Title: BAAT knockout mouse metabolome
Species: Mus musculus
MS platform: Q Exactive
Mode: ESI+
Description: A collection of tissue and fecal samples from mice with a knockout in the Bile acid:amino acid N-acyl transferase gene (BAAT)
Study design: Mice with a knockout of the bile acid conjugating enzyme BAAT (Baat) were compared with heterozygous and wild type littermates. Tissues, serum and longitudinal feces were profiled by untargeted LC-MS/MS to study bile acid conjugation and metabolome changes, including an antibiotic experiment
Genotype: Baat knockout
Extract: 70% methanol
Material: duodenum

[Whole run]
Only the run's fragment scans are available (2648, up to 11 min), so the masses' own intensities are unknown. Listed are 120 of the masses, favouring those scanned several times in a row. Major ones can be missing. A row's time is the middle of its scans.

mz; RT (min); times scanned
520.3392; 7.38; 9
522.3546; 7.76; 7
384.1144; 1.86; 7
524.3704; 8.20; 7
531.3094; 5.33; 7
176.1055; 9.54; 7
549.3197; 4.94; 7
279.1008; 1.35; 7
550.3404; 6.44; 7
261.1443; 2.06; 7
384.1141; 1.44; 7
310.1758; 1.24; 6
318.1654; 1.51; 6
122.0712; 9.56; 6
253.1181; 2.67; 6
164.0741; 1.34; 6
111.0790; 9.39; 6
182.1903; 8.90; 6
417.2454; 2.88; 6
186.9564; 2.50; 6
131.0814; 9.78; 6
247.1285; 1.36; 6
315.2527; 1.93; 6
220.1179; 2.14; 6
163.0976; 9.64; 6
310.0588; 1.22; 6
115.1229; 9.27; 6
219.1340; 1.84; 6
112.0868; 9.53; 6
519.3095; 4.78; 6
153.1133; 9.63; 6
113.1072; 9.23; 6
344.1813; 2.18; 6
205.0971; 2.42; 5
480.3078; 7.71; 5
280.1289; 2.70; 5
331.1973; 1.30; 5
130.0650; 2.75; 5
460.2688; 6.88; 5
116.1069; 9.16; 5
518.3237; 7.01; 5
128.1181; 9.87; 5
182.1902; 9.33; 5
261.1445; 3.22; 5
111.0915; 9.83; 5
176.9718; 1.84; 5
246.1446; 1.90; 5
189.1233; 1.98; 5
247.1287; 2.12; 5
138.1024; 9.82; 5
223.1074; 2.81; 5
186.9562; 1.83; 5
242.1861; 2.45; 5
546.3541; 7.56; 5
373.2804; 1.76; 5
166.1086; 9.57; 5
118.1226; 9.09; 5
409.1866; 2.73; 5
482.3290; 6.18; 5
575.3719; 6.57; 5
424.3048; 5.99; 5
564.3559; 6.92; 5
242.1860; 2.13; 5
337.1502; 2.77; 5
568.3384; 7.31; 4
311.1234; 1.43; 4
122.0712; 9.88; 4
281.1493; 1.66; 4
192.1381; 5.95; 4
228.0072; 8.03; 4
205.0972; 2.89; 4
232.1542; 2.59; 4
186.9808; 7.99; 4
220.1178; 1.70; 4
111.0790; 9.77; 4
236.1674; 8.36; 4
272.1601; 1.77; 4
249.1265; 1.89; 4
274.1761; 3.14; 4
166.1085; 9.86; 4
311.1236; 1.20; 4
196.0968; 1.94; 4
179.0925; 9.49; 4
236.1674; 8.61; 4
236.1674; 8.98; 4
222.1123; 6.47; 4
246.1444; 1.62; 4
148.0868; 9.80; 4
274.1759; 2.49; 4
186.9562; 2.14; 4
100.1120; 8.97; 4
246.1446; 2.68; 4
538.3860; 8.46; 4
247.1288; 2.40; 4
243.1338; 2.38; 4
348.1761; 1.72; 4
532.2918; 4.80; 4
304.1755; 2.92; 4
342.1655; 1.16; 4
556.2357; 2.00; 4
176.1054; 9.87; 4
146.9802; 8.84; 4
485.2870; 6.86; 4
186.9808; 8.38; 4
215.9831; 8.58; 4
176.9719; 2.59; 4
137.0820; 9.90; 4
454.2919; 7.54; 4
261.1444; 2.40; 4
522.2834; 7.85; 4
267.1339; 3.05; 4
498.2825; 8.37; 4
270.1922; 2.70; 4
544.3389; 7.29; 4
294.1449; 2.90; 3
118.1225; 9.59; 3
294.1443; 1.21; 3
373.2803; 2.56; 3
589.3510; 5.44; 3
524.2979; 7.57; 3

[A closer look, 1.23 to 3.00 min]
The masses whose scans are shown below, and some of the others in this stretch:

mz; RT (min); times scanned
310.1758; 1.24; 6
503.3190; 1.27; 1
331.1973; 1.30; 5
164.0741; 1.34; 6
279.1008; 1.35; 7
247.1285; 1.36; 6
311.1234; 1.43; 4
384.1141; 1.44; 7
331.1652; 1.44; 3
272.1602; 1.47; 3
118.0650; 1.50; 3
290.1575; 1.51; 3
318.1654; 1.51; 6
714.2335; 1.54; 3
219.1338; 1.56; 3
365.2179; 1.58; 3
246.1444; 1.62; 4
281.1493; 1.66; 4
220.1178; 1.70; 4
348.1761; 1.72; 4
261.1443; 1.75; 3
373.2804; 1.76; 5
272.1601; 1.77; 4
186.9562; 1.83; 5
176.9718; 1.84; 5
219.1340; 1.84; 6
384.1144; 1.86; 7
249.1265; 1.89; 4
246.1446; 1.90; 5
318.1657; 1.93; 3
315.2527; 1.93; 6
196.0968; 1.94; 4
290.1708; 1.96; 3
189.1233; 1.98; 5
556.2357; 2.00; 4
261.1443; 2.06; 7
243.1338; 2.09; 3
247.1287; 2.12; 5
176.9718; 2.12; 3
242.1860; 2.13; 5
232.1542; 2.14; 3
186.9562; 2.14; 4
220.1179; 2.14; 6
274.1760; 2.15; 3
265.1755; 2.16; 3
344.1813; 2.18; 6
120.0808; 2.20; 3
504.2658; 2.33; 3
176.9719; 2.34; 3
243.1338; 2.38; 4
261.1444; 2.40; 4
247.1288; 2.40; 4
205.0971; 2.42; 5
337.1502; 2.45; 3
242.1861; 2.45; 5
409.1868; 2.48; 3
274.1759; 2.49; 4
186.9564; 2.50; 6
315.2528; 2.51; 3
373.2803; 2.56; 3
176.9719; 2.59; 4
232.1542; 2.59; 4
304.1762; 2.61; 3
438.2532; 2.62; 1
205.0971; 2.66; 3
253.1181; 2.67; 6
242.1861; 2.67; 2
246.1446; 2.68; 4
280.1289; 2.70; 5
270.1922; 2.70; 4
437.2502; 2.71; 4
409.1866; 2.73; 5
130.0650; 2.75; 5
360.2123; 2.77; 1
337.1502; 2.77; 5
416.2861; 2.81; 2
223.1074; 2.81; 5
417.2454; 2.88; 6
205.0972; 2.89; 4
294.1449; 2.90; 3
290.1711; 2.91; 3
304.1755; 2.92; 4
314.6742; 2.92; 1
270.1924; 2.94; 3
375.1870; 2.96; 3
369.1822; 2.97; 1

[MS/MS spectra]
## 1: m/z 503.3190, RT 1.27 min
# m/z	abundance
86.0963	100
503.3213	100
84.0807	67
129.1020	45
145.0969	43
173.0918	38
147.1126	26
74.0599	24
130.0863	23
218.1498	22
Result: Fragments with one fitting formula: 173.0918 C7H13N2O3+, 147.1126 C6H15N2O2+, 145.0969 C6H13N2O2+, 130.0863 C6H12NO2+, 129.1020 C6H13N2O+, 86.0963 C5H12N+, 84.0807 C5H10N+, 74.0599 C3H8NO+. Formula: undetermined. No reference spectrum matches.

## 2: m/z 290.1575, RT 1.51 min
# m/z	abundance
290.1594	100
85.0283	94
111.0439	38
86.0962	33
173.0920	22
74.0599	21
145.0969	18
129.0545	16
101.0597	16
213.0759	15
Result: Fragments with one fitting formula: 145.0969 C6H13N2O2+, 86.0962 C5H12N+, 85.0283 C4H5O2+, 74.0599 C3H8NO+. Formula: undetermined. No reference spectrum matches.

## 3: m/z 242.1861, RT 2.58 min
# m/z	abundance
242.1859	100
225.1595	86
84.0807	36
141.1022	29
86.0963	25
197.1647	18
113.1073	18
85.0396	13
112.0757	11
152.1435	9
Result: Ion C12H24N3O2+, likely [M+H]+ of C12H23N3O2; structure open.
Annotated peaks:
- 242.1859 = C12H24N3O2+ (precursor)
- 225.1595 = C12H21N2O2+
- 197.1647 = C11H21N2O+
- 152.1435 = C10H18N+
- 141.1022 = C7H13N2O+
- 113.1073 = C6H13N2+
- 112.0757 = C6H10NO+
- 86.0963 = C5H12N+
- 85.0396 = C3H5N2O+
- 84.0807 = C5H10N+
Chance of each structure for C12H23N3O2 [M+H]+:
- 3-(4-aminobutyl)-6-(2-methylpropyl)piperazine-2,5-dione, CC(C)CC1NC(=O)C(CCCCN)NC1=O, p=0.40
- 3-(4-aminobutyl)-6-[(2S)-butan-2-yl]piperazine-2,5-dione, CCC(C)C1NC(=O)C(CCCCN)NC1=O (in silico), p=0.10
- none of these, p=0.50

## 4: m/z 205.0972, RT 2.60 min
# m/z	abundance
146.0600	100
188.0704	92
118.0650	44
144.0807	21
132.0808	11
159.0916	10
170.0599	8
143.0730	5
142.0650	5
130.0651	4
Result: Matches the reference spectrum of Tryptophan. Formula C11H12N2O2, ion [M+H]+, structure NC(Cc1c[nH]c2ccccc12)C(=O)O. Class: Organoheterocyclic compounds > Indoles and derivatives.
Annotated peaks:
- 188.0704 = C11H10NO2+
- 170.0599 = C11H8NO+
- 159.0916 = C10H11N2+ tryptophan immonium
- 146.0600 = C9H8NO+
- 144.0807 = C10H10N+
- 142.0650 = C10H8N+
- 132.0808 = C9H10N+ (piece *Cc1c[nH]c2ccccc12)
- 130.0651 = C9H8N+ indolylmethyl (quinolinium)
- 118.0650 = C8H8N+ (piece *c1c[nH]c2ccccc12)

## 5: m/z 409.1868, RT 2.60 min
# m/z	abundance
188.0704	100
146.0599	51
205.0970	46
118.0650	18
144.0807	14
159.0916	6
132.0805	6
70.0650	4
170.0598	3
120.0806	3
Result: Elutes with scan 4, and the two masses fit one molecule, C11H12N2O2, as [M+H]+ there and [2M+H]+ here. That would make the ion C22H25N4O4+.
Annotated peaks:
- 205.0970 = C11H13N2O2+
- 188.0704 = C11H10NO2+
- 159.0916 = C10H11N2+
- 146.0599 = C9H8NO+
- 144.0807 = C10H10N+
- 132.0805 = C9H10N+
- 118.0650 = C8H8N+

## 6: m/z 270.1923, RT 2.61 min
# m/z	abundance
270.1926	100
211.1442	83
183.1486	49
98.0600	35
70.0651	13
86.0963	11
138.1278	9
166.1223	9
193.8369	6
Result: Ion C12H24N5O2+, likely [M+H]+ of C12H23N5O2; structure open. Class: Carboxylic acids and derivatives.
Annotated peaks:
- 270.1926 = C12H24N5O2+ (precursor)
- 211.1442 = C11H19N2O2+
- 183.1486 = C10H19N2O+
- 166.1223 = C10H16NO+
- 138.1278 = C9H16N+
- 98.0600 = C5H8NO+
- 86.0963 = C5H12N+
- 70.0651 = C4H8N+
Chance of each structure for C12H23N5O2 [M+H]+:
- cyclo(L-Leu-Arg), CC(C)CC1NC(=O)C(CCCNC(=N)N)NC1=O, p=0.44
- CCC(C)C1NC(=O)C(CCCNC(=N)N)NC1=O (in silico), p=0.07
- none of these, p=0.49

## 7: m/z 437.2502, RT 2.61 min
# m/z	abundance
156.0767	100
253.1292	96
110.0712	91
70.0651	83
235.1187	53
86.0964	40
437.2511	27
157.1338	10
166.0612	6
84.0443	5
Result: Ion C20H33N6O5+, likely [M+H]+ of C20H32N6O5; structure open. Class: Polypeptides.
Annotated peaks:
- 437.2511 = C20H33N6O5+ (precursor)
- 253.1292 = C11H17N4O3+
- 235.1187 = C11H15N4O2+
- 166.0612 = C7H8N3O2+
- 157.1338 = C8H17N2O+
- 156.0767 = C6H10N3O2+
- 110.0712 = C5H8N3+
- 86.0964 = C5H12N+
- 84.0443 = C4H6NO+
- 70.0651 = C4H8N+
Chance of each structure for C20H32N6O5 [M+H]+:
- CCC(C)C(NC(=O)C(C)N)C(=O)N1CCCC1C(=O)NC(Cc1cnc[nH]1)C(=O)O (in silico), p=0.08
- CC(C)CC(NC(=O)C(C)N)C(=O)N1CCCC1C(=O)NC(Cc1cnc[nH]1)C(=O)O (in silico), p=0.07
- none of these, p=0.85

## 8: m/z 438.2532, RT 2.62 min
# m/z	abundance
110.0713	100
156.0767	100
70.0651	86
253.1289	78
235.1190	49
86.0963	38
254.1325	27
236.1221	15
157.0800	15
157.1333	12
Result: Ion C20H33N6O5+, likely [M+H]+ of C20H32N6O5; structure open. Class: Polypeptides. What was isolated is the M+1 isotope of that ion.

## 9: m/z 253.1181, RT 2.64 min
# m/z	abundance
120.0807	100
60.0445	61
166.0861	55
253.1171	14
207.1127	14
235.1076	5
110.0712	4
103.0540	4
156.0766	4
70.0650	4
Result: [M+H]+ of C12H16N2O4. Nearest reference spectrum Ser-phe, NC(CO)C(=O)NC(Cc1ccccc1)C(=O)O; the fit is partial, so an isomer is as likely. Compound class: Organic acids and derivatives > Carboxylic acids and derivatives.
Annotated peaks:
- 253.1171 = C12H17N2O4+ (precursor)
- 235.1076 = C12H15N2O3+
- 207.1127 = C11H15N2O2+
- 166.0861 = C9H12NO2+
- 120.0807 = C8H10N+
- 70.0650 = C4H8N+
- 60.0445 = C2H6NO+

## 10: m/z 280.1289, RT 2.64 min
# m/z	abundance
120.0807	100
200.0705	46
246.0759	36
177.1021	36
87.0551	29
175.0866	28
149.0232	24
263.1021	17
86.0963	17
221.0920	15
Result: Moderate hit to asparaginyl-phenylalanine, c1cccc(CC(NC(=O)C(N)CC(N)=O)C(=O)O)c1; C13H17N3O4 as [M+H]+. The formula is firmer than the structure.
Annotated peaks:
- 263.1021 = C13H15N2O4+
- 221.0920 = C11H13N2O3+
- 200.0705 = C12H10NO2+
- 177.1021 = C10H13N2O+
- 175.0866 = C10H11N2O+
- 149.0232 = C8H5O3+
- 120.0807 = C8H10N+
- 87.0551 = C3H7N2O+
- 86.0963 = C5H12N+

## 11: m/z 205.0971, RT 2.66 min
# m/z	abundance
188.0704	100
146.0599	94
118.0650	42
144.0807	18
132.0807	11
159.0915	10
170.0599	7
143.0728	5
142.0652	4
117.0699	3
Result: Neutral formula C11H12N2O2 ([M+H]+); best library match Tryptophan, SMILES NC(Cc1c[nH]c2ccccc12)C(=O)O.
Annotated peaks:
- 188.0704 = C11H10NO2+
- 170.0599 = C11H8NO+
- 159.0915 = C10H11N2+ tryptophan immonium
- 146.0599 = C9H8NO+
- 144.0807 = C10H10N+
- 142.0652 = C10H8N+
- 132.0807 = C9H10N+ (piece *Cc1c[nH]c2ccccc12)
- 118.0650 = C8H8N+ (piece *c1c[nH]c2ccccc12)
- 117.0699 = C9H9+

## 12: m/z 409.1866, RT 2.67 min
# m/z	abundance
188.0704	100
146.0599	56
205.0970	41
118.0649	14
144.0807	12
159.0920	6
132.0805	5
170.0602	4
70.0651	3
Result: Appears at about the same time as scan 4, and together they fit one molecule, C11H12N2O2, as [M+H]+ there and [2M+H]+ here. That would make the ion C22H25N4O4+.
Annotated peaks:
- 205.0970 = C11H13N2O2+
- 188.0704 = C11H10NO2+
- 159.0920 = C10H11N2+
- 146.0599 = C9H8NO+
- 144.0807 = C10H10N+
- 132.0805 = C9H10N+
- 118.0649 = C8H8N+

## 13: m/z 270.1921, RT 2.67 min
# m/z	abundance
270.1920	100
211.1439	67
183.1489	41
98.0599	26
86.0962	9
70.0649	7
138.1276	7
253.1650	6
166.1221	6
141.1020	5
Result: Ion C12H24N5O2+, likely [M+H]+ of C12H23N5O2; structure open. Class: Carboxylic acids and derivatives.
Annotated peaks:
- 270.1920 = C12H24N5O2+ (precursor)
- 253.1650 = C12H21N4O2+
- 211.1439 = C11H19N2O2+
- 183.1489 = C10H19N2O+
- 166.1221 = C10H16NO+
- 141.1020 = C7H13N2O+
- 138.1276 = C9H16N+
- 98.0599 = C5H8NO+
- 86.0962 = C5H12N+
- 70.0649 = C4H8N+
Chance of each structure for C12H23N5O2 [M+H]+:
- cyclo(L-Leu-Arg), CC(C)CC1NC(=O)C(CCCNC(=N)N)NC1=O, p=0.44
- CCC(C)C1NC(=O)C(CCCNC(=N)N)NC1=O (in silico), p=0.07
- none of these, p=0.49

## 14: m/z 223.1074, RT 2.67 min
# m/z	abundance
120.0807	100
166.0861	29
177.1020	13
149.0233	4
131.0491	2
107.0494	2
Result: C11H14N2O3, seen as [M+H]+. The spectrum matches Glycyl-L-phenylalanine, c1ccccc1CC(NC(=O)CN)C(=O)O (MSI level 2). Class: Carboxylic acids and derivatives.
Annotated peaks:
- 177.1020 = C10H13N2O+
- 166.0861 = C9H12NO2+ (piece *NC(Cc1ccccc1)C(=O)O)
- 131.0491 = C9H7O+
- 120.0807 = C8H10N+ phenylalanine immonium

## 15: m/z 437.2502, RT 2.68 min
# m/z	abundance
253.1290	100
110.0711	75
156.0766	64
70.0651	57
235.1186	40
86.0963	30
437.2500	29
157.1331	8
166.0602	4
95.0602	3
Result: Ion C20H33N6O5+, likely [M+H]+ of C20H32N6O5; structure open. Class: Polypeptides.
Annotated peaks:
- 437.2500 = C20H33N6O5+ (precursor)
- 253.1290 = C11H17N4O3+
- 235.1186 = C11H15N4O2+
- 166.0602 = C7H8N3O2+
- 157.1331 = C8H17N2O+
- 156.0766 = C6H10N3O2+
- 110.0711 = C5H8N3+
- 86.0963 = C5H12N+
- 70.0651 = C4H8N+
Chance of each structure for C20H32N6O5 [M+H]+:
- CCC(C)C(NC(=O)C(C)N)C(=O)N1CCCC1C(=O)NC(Cc1cnc[nH]1)C(=O)O (in silico), p=0.08
- CC(C)CC(NC(=O)C(C)N)C(=O)N1CCCC1C(=O)NC(Cc1cnc[nH]1)C(=O)O (in silico), p=0.07
- none of these, p=0.85

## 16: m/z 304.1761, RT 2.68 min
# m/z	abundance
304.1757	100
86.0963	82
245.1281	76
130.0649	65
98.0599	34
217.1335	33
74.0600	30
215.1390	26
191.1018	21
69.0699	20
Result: Ion formula probably C15H22N5O2+.
Annotated peaks:
- 304.1757 = C15H22N5O2+ (precursor)
- 245.1281 = C14H17N2O2+
- 217.1335 = C13H17N2O+
- 130.0649 = C9H8N+
- 98.0599 = C5H8NO+
- 86.0963 = C5H12N+
- 74.0600 = C3H8NO+
- 69.0699 = C5H9+
Chance of each structure for C15H21N5O2 [M+H]+:
- N=C(N)NCCCC1NC(=O)C(Cc2ccccc2)NC1=O, p=0.11
- none of these, p=0.89

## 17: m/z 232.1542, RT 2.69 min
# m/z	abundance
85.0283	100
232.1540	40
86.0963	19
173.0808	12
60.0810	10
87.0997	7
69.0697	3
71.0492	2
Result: CAR 4:0, C11H21NO4, [M+H]+; acylcarnitine by its class-specific fragments. Branching and the place of the chain on the backbone are not determined.
Annotated peaks:
- 232.1540 = C11H22NO4+ (precursor)
- 173.0808 = C8H13O4+
- 86.0963 = C5H12N+
- 85.0283 = C4H5O2+
- 60.0810 = C3H10N+

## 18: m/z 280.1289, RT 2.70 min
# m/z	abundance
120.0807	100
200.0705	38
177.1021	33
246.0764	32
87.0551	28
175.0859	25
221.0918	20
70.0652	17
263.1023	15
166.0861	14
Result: Tentative: asparaginyl-phenylalanine (C13H17N3O4, [M+H]+), NC(=O)CC(N)C(=O)NC(Cc1ccccc1)C(=O)O, or a close isomer. (Carboxylic acids and derivatives).
Annotated peaks:
- 263.1023 = C13H15N2O4+
- 221.0918 = C11H13N2O3+
- 200.0705 = C12H10NO2+
- 177.1021 = C10H13N2O+
- 175.0859 = C10H11N2O+
- 166.0861 = C9H12NO2+
- 120.0807 = C8H10N+
- 87.0551 = C3H7N2O+
- 70.0652 = C4H8N+

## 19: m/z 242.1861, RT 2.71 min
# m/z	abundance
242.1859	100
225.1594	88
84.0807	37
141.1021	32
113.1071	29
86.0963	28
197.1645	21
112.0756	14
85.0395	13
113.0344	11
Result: Ion C12H24N3O2+, likely [M+H]+ of C12H23N3O2; structure open.
Annotated peaks:
- 242.1859 = C12H24N3O2+ (precursor)
- 225.1594 = C12H21N2O2+
- 197.1645 = C11H21N2O+
- 141.1021 = C7H13N2O+
- 113.1071 = C6H13N2+
- 113.0344 = C4H5N2O2+
- 112.0756 = C6H10NO+
- 86.0963 = C5H12N+
- 85.0395 = C3H5N2O+
- 84.0807 = C5H10N+
Chance of each structure for C12H23N3O2 [M+H]+:
- 3-(4-aminobutyl)-6-(2-methylpropyl)piperazine-2,5-dione, CC(C)CC1NC(=O)C(CCCCN)NC1=O, p=0.40
- 3-(4-aminobutyl)-6-[(2S)-butan-2-yl]piperazine-2,5-dione, CCC(C)C1NC(=O)C(CCCCN)NC1=O (in silico), p=0.10
- none of these, p=0.50

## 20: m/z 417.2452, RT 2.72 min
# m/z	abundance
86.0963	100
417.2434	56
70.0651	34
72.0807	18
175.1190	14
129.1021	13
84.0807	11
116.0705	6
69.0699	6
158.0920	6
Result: Ion C17H33N6O6+, likely [M+H]+ of C17H32N6O6; structure open. Class: Polypeptides.
Annotated peaks:
- 417.2434 = C17H33N6O6+ (precursor)
- 175.1190 = C6H15N4O2+
- 158.0920 = C6H12N3O2+
- 129.1021 = C6H13N2O+
- 116.0705 = C5H10NO2+
- 86.0963 = C5H12N+
- 84.0807 = C5H10N+
- 72.0807 = C4H10N+
- 70.0651 = C4H8N+
- 69.0699 = C5H9+

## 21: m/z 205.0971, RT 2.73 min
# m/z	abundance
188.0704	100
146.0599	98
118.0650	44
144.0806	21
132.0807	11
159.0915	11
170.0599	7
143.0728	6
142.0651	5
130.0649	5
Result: Neutral formula C11H12N2O2 ([M+H]+); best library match Tryptophan, SMILES NC(Cc1c[nH]c2ccccc12)C(=O)O.
Annotated peaks:
- 188.0704 = C11H10NO2+
- 170.0599 = C11H8NO+
- 159.0915 = C10H11N2+ tryptophan immonium
- 146.0599 = C9H8NO+
- 144.0806 = C10H10N+
- 142.0651 = C10H8N+
- 132.0807 = C9H10N+ (piece *Cc1c[nH]c2ccccc12)
- 130.0649 = C9H8N+ indolylmethyl (quinolinium)
- 118.0650 = C8H8N+ (piece *c1c[nH]c2ccccc12)

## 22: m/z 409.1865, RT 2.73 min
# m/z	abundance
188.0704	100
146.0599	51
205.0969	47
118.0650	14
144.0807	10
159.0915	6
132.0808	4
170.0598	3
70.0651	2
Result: Elutes with scan 4, and the two masses fit one molecule, C11H12N2O2, as [M+H]+ there and [2M+H]+ here. The ion is then C22H25N4O4+.
Annotated peaks:
- 205.0969 = C11H13N2O2+
- 188.0704 = C11H10NO2+
- 159.0915 = C10H11N2+
- 146.0599 = C9H8NO+
- 144.0807 = C10H10N+
- 118.0650 = C8H8N+

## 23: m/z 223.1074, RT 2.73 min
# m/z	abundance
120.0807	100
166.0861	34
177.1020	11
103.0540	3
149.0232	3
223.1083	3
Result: Level 2: Glycyl-L-phenylalanine | C11H14N2O3 | [M+H]+ | NCC(=O)NC(Cc1ccccc1)C(=O)O. Class: Organic acids and derivatives / Carboxylic acids and derivatives.
Annotated peaks:
- 223.1083 = C11H15N2O3+ (precursor)
- 177.1020 = C10H13N2O+
- 166.0861 = C9H12NO2+ (piece *NC(Cc1ccccc1)C(=O)O)
- 120.0807 = C8H10N+ phenylalanine immonium
- 103.0540 = C8H7+

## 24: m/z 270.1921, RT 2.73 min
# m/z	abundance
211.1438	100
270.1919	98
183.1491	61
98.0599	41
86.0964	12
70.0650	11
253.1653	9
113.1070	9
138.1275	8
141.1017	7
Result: Ion C12H24N5O2+, likely [M+H]+ of C12H23N5O2; structure open.
Annotated peaks:
- 270.1919 = C12H24N5O2+ (precursor)
- 253.1653 = C12H21N4O2+
- 211.1438 = C11H19N2O2+
- 183.1491 = C10H19N2O+
- 141.1017 = C7H13N2O+
- 138.1275 = C9H16N+
- 113.1070 = C6H13N2+
- 98.0599 = C5H8NO+
- 86.0964 = C5H12N+
- 70.0650 = C4H8N+
Chance of each structure for C12H23N5O2 [M+H]+:
- cyclo(L-Leu-Arg), CC(C)CC1NC(=O)C(CCCNC(=N)N)NC1=O, p=0.44
- CCC(C)C1NC(=O)C(CCCNC(=N)N)NC1=O (in silico), p=0.07
- none of these, p=0.49

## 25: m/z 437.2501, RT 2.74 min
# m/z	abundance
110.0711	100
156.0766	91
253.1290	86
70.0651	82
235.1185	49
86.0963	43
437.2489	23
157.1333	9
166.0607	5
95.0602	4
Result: Ion C20H33N6O5+, likely [M+H]+ of C20H32N6O5; structure open. Class: Polypeptides.
Annotated peaks:
- 437.2489 = C20H33N6O5+ (precursor)
- 253.1290 = C11H17N4O3+
- 235.1185 = C11H15N4O2+
- 166.0607 = C7H8N3O2+
- 157.1333 = C8H17N2O+
- 156.0766 = C6H10N3O2+
- 110.0711 = C5H8N3+
- 95.0602 = C5H7N2+
- 86.0963 = C5H12N+
- 70.0651 = C4H8N+
Chance of each structure for C20H32N6O5 [M+H]+:
- CCC(C)C(NC(=O)C(C)N)C(=O)N1CCCC1C(=O)NC(Cc1cnc[nH]1)C(=O)O (in silico), p=0.08
- CC(C)CC(NC(=O)C(C)N)C(=O)N1CCCC1C(=O)NC(Cc1cnc[nH]1)C(=O)O (in silico), p=0.07
- none of these, p=0.85

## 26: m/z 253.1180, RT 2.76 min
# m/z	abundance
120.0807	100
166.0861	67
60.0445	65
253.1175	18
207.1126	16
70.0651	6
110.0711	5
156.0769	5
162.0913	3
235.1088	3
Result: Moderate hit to Ser-phe, NC(CO)C(=O)NC(Cc1ccccc1)C(=O)O; C12H16N2O4 as [M+H]+. The formula is firmer than the structure. Compound class: Organic acids and derivatives > Carboxylic acids and derivatives.
Annotated peaks:
- 253.1175 = C12H17N2O4+ (precursor)
- 207.1126 = C11H15N2O2+
- 166.0861 = C9H12NO2+
- 162.0913 = C10H12NO+
- 120.0807 = C8H10N+
- 70.0651 = C4H8N+
- 60.0445 = C2H6NO+

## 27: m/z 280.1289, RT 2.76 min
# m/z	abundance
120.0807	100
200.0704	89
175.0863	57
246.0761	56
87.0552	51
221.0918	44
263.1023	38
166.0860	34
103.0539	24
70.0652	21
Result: C13H17N3O4, seen as [M+H]+. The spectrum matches asparaginyl-phenylalanine, NC(=O)CC(N)C(=O)NC(Cc1ccccc1)C(=O)O (MSI level 2).
Annotated peaks:
- 263.1023 = C13H15N2O4+
- 221.0918 = C11H13N2O3+ (piece *C(N)C(=O)NC(Cc1ccccc1)C(=O)O)
- 200.0704 = C12H10NO2+
- 175.0863 = C10H11N2O+
- 166.0860 = C9H12NO2+ (piece *NC(Cc1ccccc1)C(=O)O)
- 120.0807 = C8H10N+ phenylalanine immonium
- 103.0539 = C8H7+
- 87.0552 = C3H7N2O+
- 70.0652 = C4H8N+

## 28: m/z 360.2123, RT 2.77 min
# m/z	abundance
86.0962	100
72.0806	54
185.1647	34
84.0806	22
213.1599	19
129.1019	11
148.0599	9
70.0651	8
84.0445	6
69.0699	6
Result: Ion C16H30N3O6+, likely [M+H]+ of C16H29N3O6; structure open. Class: Polypeptides.
Annotated peaks:
- 213.1599 = C11H21N2O2+
- 185.1647 = C10H21N2O+
- 148.0599 = C5H10NO4+
- 129.1019 = C6H13N2O+
- 86.0962 = C5H12N+
- 84.0806 = C5H10N+
- 84.0445 = C4H6NO+
- 72.0806 = C4H10N+
- 70.0651 = C4H8N+
- 69.0699 = C5H9+
Chance of each structure for C16H29N3O6 [M+H]+:
- Ile-Val-Glu, CCC(C)C(N)C(=O)NC(C(=O)NC(CCC(=O)O)C(=O)O)C(C)C, p=0.48
- Leu-Val-Glu, CC(C)CC(N)C(=O)NC(C(=O)NC(CCC(=O)O)C(=O)O)C(C)C, p=0.06
- Val-Ile-Glu, CCC(C)C(NC(=O)C(N)C(C)C)C(=O)NC(CCC(=O)O)C(=O)O, p=0.04
- none of these, p=0.42

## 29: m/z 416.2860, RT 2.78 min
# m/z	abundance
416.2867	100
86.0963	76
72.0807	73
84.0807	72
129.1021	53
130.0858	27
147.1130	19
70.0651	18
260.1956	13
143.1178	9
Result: Ion C19H38N5O5+, likely [M+H]+ of C19H37N5O5; structure open. Class: Polypeptides.
Annotated peaks:
- 416.2867 = C19H38N5O5+ (precursor)
- 147.1130 = C6H15N2O2+
- 143.1178 = C7H15N2O+
- 130.0858 = C6H12NO2+
- 129.1021 = C6H13N2O+
- 86.0963 = C5H12N+
- 84.0807 = C5H10N+
- 72.0807 = C4H10N+
- 70.0651 = C4H8N+

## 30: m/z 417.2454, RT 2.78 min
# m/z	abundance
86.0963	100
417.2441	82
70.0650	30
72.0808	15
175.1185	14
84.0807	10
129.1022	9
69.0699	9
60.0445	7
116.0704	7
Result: Ion C17H33N6O6+, likely [M+H]+ of C17H32N6O6; structure open. Class: Polypeptides.
Annotated peaks:
- 417.2441 = C17H33N6O6+ (precursor)
- 175.1185 = C6H15N4O2+
- 129.1022 = C6H13N2O+
- 116.0704 = C5H10NO2+
- 86.0963 = C5H12N+
- 84.0807 = C5H10N+
- 72.0808 = C4H10N+
- 70.0650 = C4H8N+
- 69.0699 = C5H9+
- 60.0445 = C2H6NO+

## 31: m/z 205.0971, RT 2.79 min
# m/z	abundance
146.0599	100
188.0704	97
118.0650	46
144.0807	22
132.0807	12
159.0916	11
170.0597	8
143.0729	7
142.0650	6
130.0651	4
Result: [M+H]+ of Tryptophan (C11H12N2O2); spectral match. c12ccccc1c(CC(N)C(=O)O)c[nH]2 Regioisomers cannot be ruled out by MS2.
Annotated peaks:
- 188.0704 = C11H10NO2+
- 170.0597 = C11H8NO+
- 159.0916 = C10H11N2+ tryptophan immonium
- 146.0599 = C9H8NO+
- 144.0807 = C10H10N+
- 142.0650 = C10H8N+
- 132.0807 = C9H10N+ (piece *Cc1c[nH]c2ccccc12)
- 130.0651 = C9H8N+ indolylmethyl (quinolinium)
- 118.0650 = C8H8N+ (piece *c1c[nH]c2ccccc12)

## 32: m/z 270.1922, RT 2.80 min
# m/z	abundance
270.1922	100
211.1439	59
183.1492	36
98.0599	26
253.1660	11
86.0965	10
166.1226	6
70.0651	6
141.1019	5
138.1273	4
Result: Ion C12H24N5O2+, likely [M+H]+ of C12H23N5O2; structure open. Class: Carboxylic acids and derivatives.
Annotated peaks:
- 270.1922 = C12H24N5O2+ (precursor)
- 253.1660 = C12H21N4O2+
- 211.1439 = C11H19N2O2+
- 183.1492 = C10H19N2O+
- 166.1226 = C10H16NO+
- 141.1019 = C7H13N2O+
- 138.1273 = C9H16N+
- 98.0599 = C5H8NO+
- 86.0965 = C5H12N+
- 70.0651 = C4H8N+
Chance of each structure for C12H23N5O2 [M+H]+:
- cyclo(L-Leu-Arg), CC(C)CC1NC(=O)C(CCCNC(=N)N)NC1=O, p=0.44
- CCC(C)C1NC(=O)C(CCCNC(=N)N)NC1=O (in silico), p=0.07
- none of these, p=0.49

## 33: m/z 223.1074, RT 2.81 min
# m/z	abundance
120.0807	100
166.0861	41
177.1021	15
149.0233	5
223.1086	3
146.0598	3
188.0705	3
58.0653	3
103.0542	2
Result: Level 2: Glycyl-L-phenylalanine | C11H14N2O3 | [M+H]+ | NCC(=O)NC(Cc1ccccc1)C(=O)O.
Annotated peaks:
- 223.1086 = C11H15N2O3+ (precursor)
- 177.1021 = C10H13N2O+
- 166.0861 = C9H12NO2+ (piece *NC(Cc1ccccc1)C(=O)O)
- 120.0807 = C8H10N+ phenylalanine immonium
- 103.0542 = C8H7+
- 58.0653 = C3H8N+

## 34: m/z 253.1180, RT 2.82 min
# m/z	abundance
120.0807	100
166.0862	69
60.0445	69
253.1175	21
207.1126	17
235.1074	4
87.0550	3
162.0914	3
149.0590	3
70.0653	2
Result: C12H16N2O4, [M+H]+: Ser-phe or an isomer (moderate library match). NC(CO)C(=O)NC(Cc1ccccc1)C(=O)O.
Annotated peaks:
- 253.1175 = C12H17N2O4+ (precursor)
- 235.1074 = C12H15N2O3+
- 207.1126 = C11H15N2O2+
- 166.0862 = C9H12NO2+
- 162.0914 = C10H12NO+
- 149.0590 = C9H9O2+
- 120.0807 = C8H10N+
- 87.0550 = C3H7N2O+
- 70.0653 = C4H8N+
- 60.0445 = C2H6NO+

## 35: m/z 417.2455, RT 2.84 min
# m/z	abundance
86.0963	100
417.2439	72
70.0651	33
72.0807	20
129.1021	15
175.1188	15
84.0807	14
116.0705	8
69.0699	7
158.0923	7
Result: Ion C17H33N6O6+, likely [M+H]+ of C17H32N6O6; structure open. Class: Polypeptides.
Annotated peaks:
- 417.2439 = C17H33N6O6+ (precursor)
- 175.1188 = C6H15N4O2+
- 158.0923 = C6H12N3O2+
- 129.1021 = C6H13N2O+
- 116.0705 = C5H10NO2+
- 86.0963 = C5H12N+
- 84.0807 = C5H10N+
- 72.0807 = C4H10N+
- 70.0651 = C4H8N+
- 69.0699 = C5H9+

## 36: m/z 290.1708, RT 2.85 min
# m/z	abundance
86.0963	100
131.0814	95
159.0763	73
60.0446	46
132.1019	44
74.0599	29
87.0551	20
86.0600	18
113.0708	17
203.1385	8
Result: Ion C12H24N3O5+, likely [M+H]+ of C12H23N3O5; structure open. Class: Carboxylic acids and derivatives.
Annotated peaks:
- 203.1385 = C9H19N2O3+
- 159.0763 = C6H11N2O3+
- 132.1019 = C6H14NO2+
- 131.0814 = C5H11N2O2+
- 113.0708 = C5H9N2O+
- 87.0551 = C3H7N2O+
- 86.0963 = C5H12N+
- 86.0600 = C4H8NO+
- 74.0599 = C3H8NO+
- 60.0446 = C2H6NO+
Chance of each structure for C12H23N3O5 [M+H]+:
- Gly-Thr-Leu, CC(C)CC(NC(=O)C(NC(=O)CN)C(C)O)C(=O)O, p=0.15
- Gly-Thr-Ile, CCC(C)C(NC(=O)C(NC(=O)CN)C(C)O)C(=O)O, p=0.03
- none of these, p=0.82

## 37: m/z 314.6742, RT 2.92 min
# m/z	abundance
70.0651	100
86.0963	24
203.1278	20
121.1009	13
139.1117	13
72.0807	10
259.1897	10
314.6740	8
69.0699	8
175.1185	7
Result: Fragments with one fitting formula: 86.0963 C5H12N+, 72.0807 C4H10N+, 70.0651 C4H8N+, 69.0699 C5H9+. Formula: undetermined. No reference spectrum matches.

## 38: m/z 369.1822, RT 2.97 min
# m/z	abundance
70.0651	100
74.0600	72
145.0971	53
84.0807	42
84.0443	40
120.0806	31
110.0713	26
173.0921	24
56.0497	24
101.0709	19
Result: Fragments with one fitting formula: 173.0921 C7H13N2O3+, 145.0971 C6H13N2O2+, 120.0806 C8H10N+, 110.0713 C5H8N3+, 101.0709 C4H9N2O+, 84.0807 C5H10N+, 84.0443 C4H6NO+, 74.0600 C3H8NO+, 70.0651 C4H8N+, 56.0497 C3H6N+. Formula: undetermined. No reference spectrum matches.

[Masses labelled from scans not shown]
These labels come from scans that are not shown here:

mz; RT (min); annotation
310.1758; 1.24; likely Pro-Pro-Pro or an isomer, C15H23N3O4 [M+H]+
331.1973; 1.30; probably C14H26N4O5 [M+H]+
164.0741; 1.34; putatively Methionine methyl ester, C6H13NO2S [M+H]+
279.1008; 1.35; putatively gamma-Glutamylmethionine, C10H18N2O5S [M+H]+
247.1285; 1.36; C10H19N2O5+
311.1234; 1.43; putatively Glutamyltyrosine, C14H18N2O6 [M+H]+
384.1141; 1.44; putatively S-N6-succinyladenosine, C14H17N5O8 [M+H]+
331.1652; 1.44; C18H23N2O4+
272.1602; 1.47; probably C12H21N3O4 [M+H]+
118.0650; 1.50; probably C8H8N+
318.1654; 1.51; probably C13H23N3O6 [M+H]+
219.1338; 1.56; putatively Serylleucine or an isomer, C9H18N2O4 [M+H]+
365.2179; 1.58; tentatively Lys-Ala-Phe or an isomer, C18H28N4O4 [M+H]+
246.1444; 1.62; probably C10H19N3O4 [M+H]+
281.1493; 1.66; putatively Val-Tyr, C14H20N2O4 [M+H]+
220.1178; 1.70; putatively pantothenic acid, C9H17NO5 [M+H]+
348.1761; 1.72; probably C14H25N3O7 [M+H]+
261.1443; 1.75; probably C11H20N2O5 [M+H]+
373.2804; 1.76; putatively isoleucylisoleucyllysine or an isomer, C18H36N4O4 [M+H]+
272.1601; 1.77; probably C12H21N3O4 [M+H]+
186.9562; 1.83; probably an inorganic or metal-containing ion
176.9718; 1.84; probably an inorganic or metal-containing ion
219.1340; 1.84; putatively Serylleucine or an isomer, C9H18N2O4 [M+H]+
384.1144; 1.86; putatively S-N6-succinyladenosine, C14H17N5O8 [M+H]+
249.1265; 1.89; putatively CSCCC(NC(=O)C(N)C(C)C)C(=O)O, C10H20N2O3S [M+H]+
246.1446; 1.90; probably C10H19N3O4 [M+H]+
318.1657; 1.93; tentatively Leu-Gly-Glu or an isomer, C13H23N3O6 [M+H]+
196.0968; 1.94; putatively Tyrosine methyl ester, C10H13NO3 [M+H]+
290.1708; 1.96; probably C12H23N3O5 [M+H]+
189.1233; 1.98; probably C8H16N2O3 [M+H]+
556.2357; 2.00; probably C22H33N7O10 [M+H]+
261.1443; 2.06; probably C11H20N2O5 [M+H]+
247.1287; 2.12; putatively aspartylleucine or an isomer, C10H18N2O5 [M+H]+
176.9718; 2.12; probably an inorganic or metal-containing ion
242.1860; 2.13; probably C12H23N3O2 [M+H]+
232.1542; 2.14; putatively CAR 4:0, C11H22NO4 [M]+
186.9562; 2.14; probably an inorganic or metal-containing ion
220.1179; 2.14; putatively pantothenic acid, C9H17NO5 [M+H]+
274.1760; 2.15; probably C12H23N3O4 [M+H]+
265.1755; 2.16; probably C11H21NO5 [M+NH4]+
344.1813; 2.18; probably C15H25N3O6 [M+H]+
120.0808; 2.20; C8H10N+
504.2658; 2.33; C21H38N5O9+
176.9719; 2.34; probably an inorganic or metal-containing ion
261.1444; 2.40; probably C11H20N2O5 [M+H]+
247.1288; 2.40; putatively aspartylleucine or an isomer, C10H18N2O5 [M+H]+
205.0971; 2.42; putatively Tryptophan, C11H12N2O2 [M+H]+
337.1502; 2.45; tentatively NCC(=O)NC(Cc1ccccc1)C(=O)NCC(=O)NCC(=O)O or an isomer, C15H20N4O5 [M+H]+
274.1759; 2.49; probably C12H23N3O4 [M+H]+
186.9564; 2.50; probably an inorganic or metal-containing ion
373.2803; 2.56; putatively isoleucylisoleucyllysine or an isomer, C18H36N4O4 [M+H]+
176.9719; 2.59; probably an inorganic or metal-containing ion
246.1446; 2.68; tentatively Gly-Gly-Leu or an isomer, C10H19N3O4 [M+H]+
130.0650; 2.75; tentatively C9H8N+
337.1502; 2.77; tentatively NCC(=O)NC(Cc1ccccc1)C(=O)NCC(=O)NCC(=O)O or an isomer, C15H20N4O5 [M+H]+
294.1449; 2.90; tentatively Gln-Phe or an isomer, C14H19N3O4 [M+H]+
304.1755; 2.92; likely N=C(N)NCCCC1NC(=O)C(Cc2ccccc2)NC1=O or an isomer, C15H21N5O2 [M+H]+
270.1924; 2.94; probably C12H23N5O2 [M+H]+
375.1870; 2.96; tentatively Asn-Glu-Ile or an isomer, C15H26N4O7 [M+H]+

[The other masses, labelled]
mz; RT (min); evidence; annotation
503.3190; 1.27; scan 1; not assigned
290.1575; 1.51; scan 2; not assigned
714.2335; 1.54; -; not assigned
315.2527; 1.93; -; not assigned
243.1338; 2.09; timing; probably [M+H-H2O]+ of the molecule that gives 261.1443 (C11H20N2O5)
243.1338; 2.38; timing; probably [M+H-H2O]+ of the molecule that gives 261.1444 (C11H20N2O5)
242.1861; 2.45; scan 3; probably C12H23N3O2 [M+H]+
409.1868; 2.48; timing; probably [2M+H]+ of the molecule that gives 205.0971 (putatively Tryptophan)
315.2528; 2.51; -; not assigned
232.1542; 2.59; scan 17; CAR 4:0, C11H21NO4 [M+H]+
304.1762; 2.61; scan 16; tentatively C15H22N5O2+
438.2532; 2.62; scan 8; perhaps an isotope peak of C20H33N6O5+
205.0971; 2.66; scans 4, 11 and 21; putatively Tryptophan, C11H12N2O2 [M+H]+
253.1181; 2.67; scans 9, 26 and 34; tentatively Ser-phe or an isomer, C12H16N2O4 [M+H]+
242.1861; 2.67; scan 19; probably C12H23N3O2 [M+H]+
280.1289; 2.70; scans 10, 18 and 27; putatively asparaginyl-phenylalanine, C13H17N3O4 [M+H]+
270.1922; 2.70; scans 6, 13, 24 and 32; probably C12H23N5O2 [M+H]+
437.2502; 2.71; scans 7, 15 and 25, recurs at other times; probably C20H32N6O5 [M+H]+ (perhaps background, or a peak's tail)
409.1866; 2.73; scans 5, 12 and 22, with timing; probably [2M+H]+ of the molecule that gives 205.0971 (putatively Tryptophan)
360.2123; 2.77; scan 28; probably C16H29N3O6 [M+H]+
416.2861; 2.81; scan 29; probably C19H37N5O5 [M+H]+
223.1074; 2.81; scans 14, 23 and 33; putatively Glycyl-L-phenylalanine, C11H14N2O3 [M+H]+
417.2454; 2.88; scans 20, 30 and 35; probably C17H32N6O6 [M+H]+
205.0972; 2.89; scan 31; putatively Tryptophan, C11H12N2O2 [M+H]+
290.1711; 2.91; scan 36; probably C12H23N3O5 [M+H]+
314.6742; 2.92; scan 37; not assigned
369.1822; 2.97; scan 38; not assigned

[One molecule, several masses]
- At 2.06 min, 2 masses probably come from one molecule, C11H20N2O5: 261.1443 [M+H]+ and 243.1338 [M+H-H2O]+.
- At 2.40 min, 2 masses probably come from one molecule, C11H20N2O5: 261.1444 [M+H]+ and 243.1338 [M+H-H2O]+.
- At 2.42 min, 2 masses probably come from one molecule, putatively Tryptophan (C11H12N2O2): 205.0971 [M+H]+ and 409.1868 [2M+H]+.
- At 2.66 min, 2 masses probably come from one molecule, putatively Tryptophan (C11H12N2O2): 205.0971 [M+H]+ and 409.1866 [2M+H]+.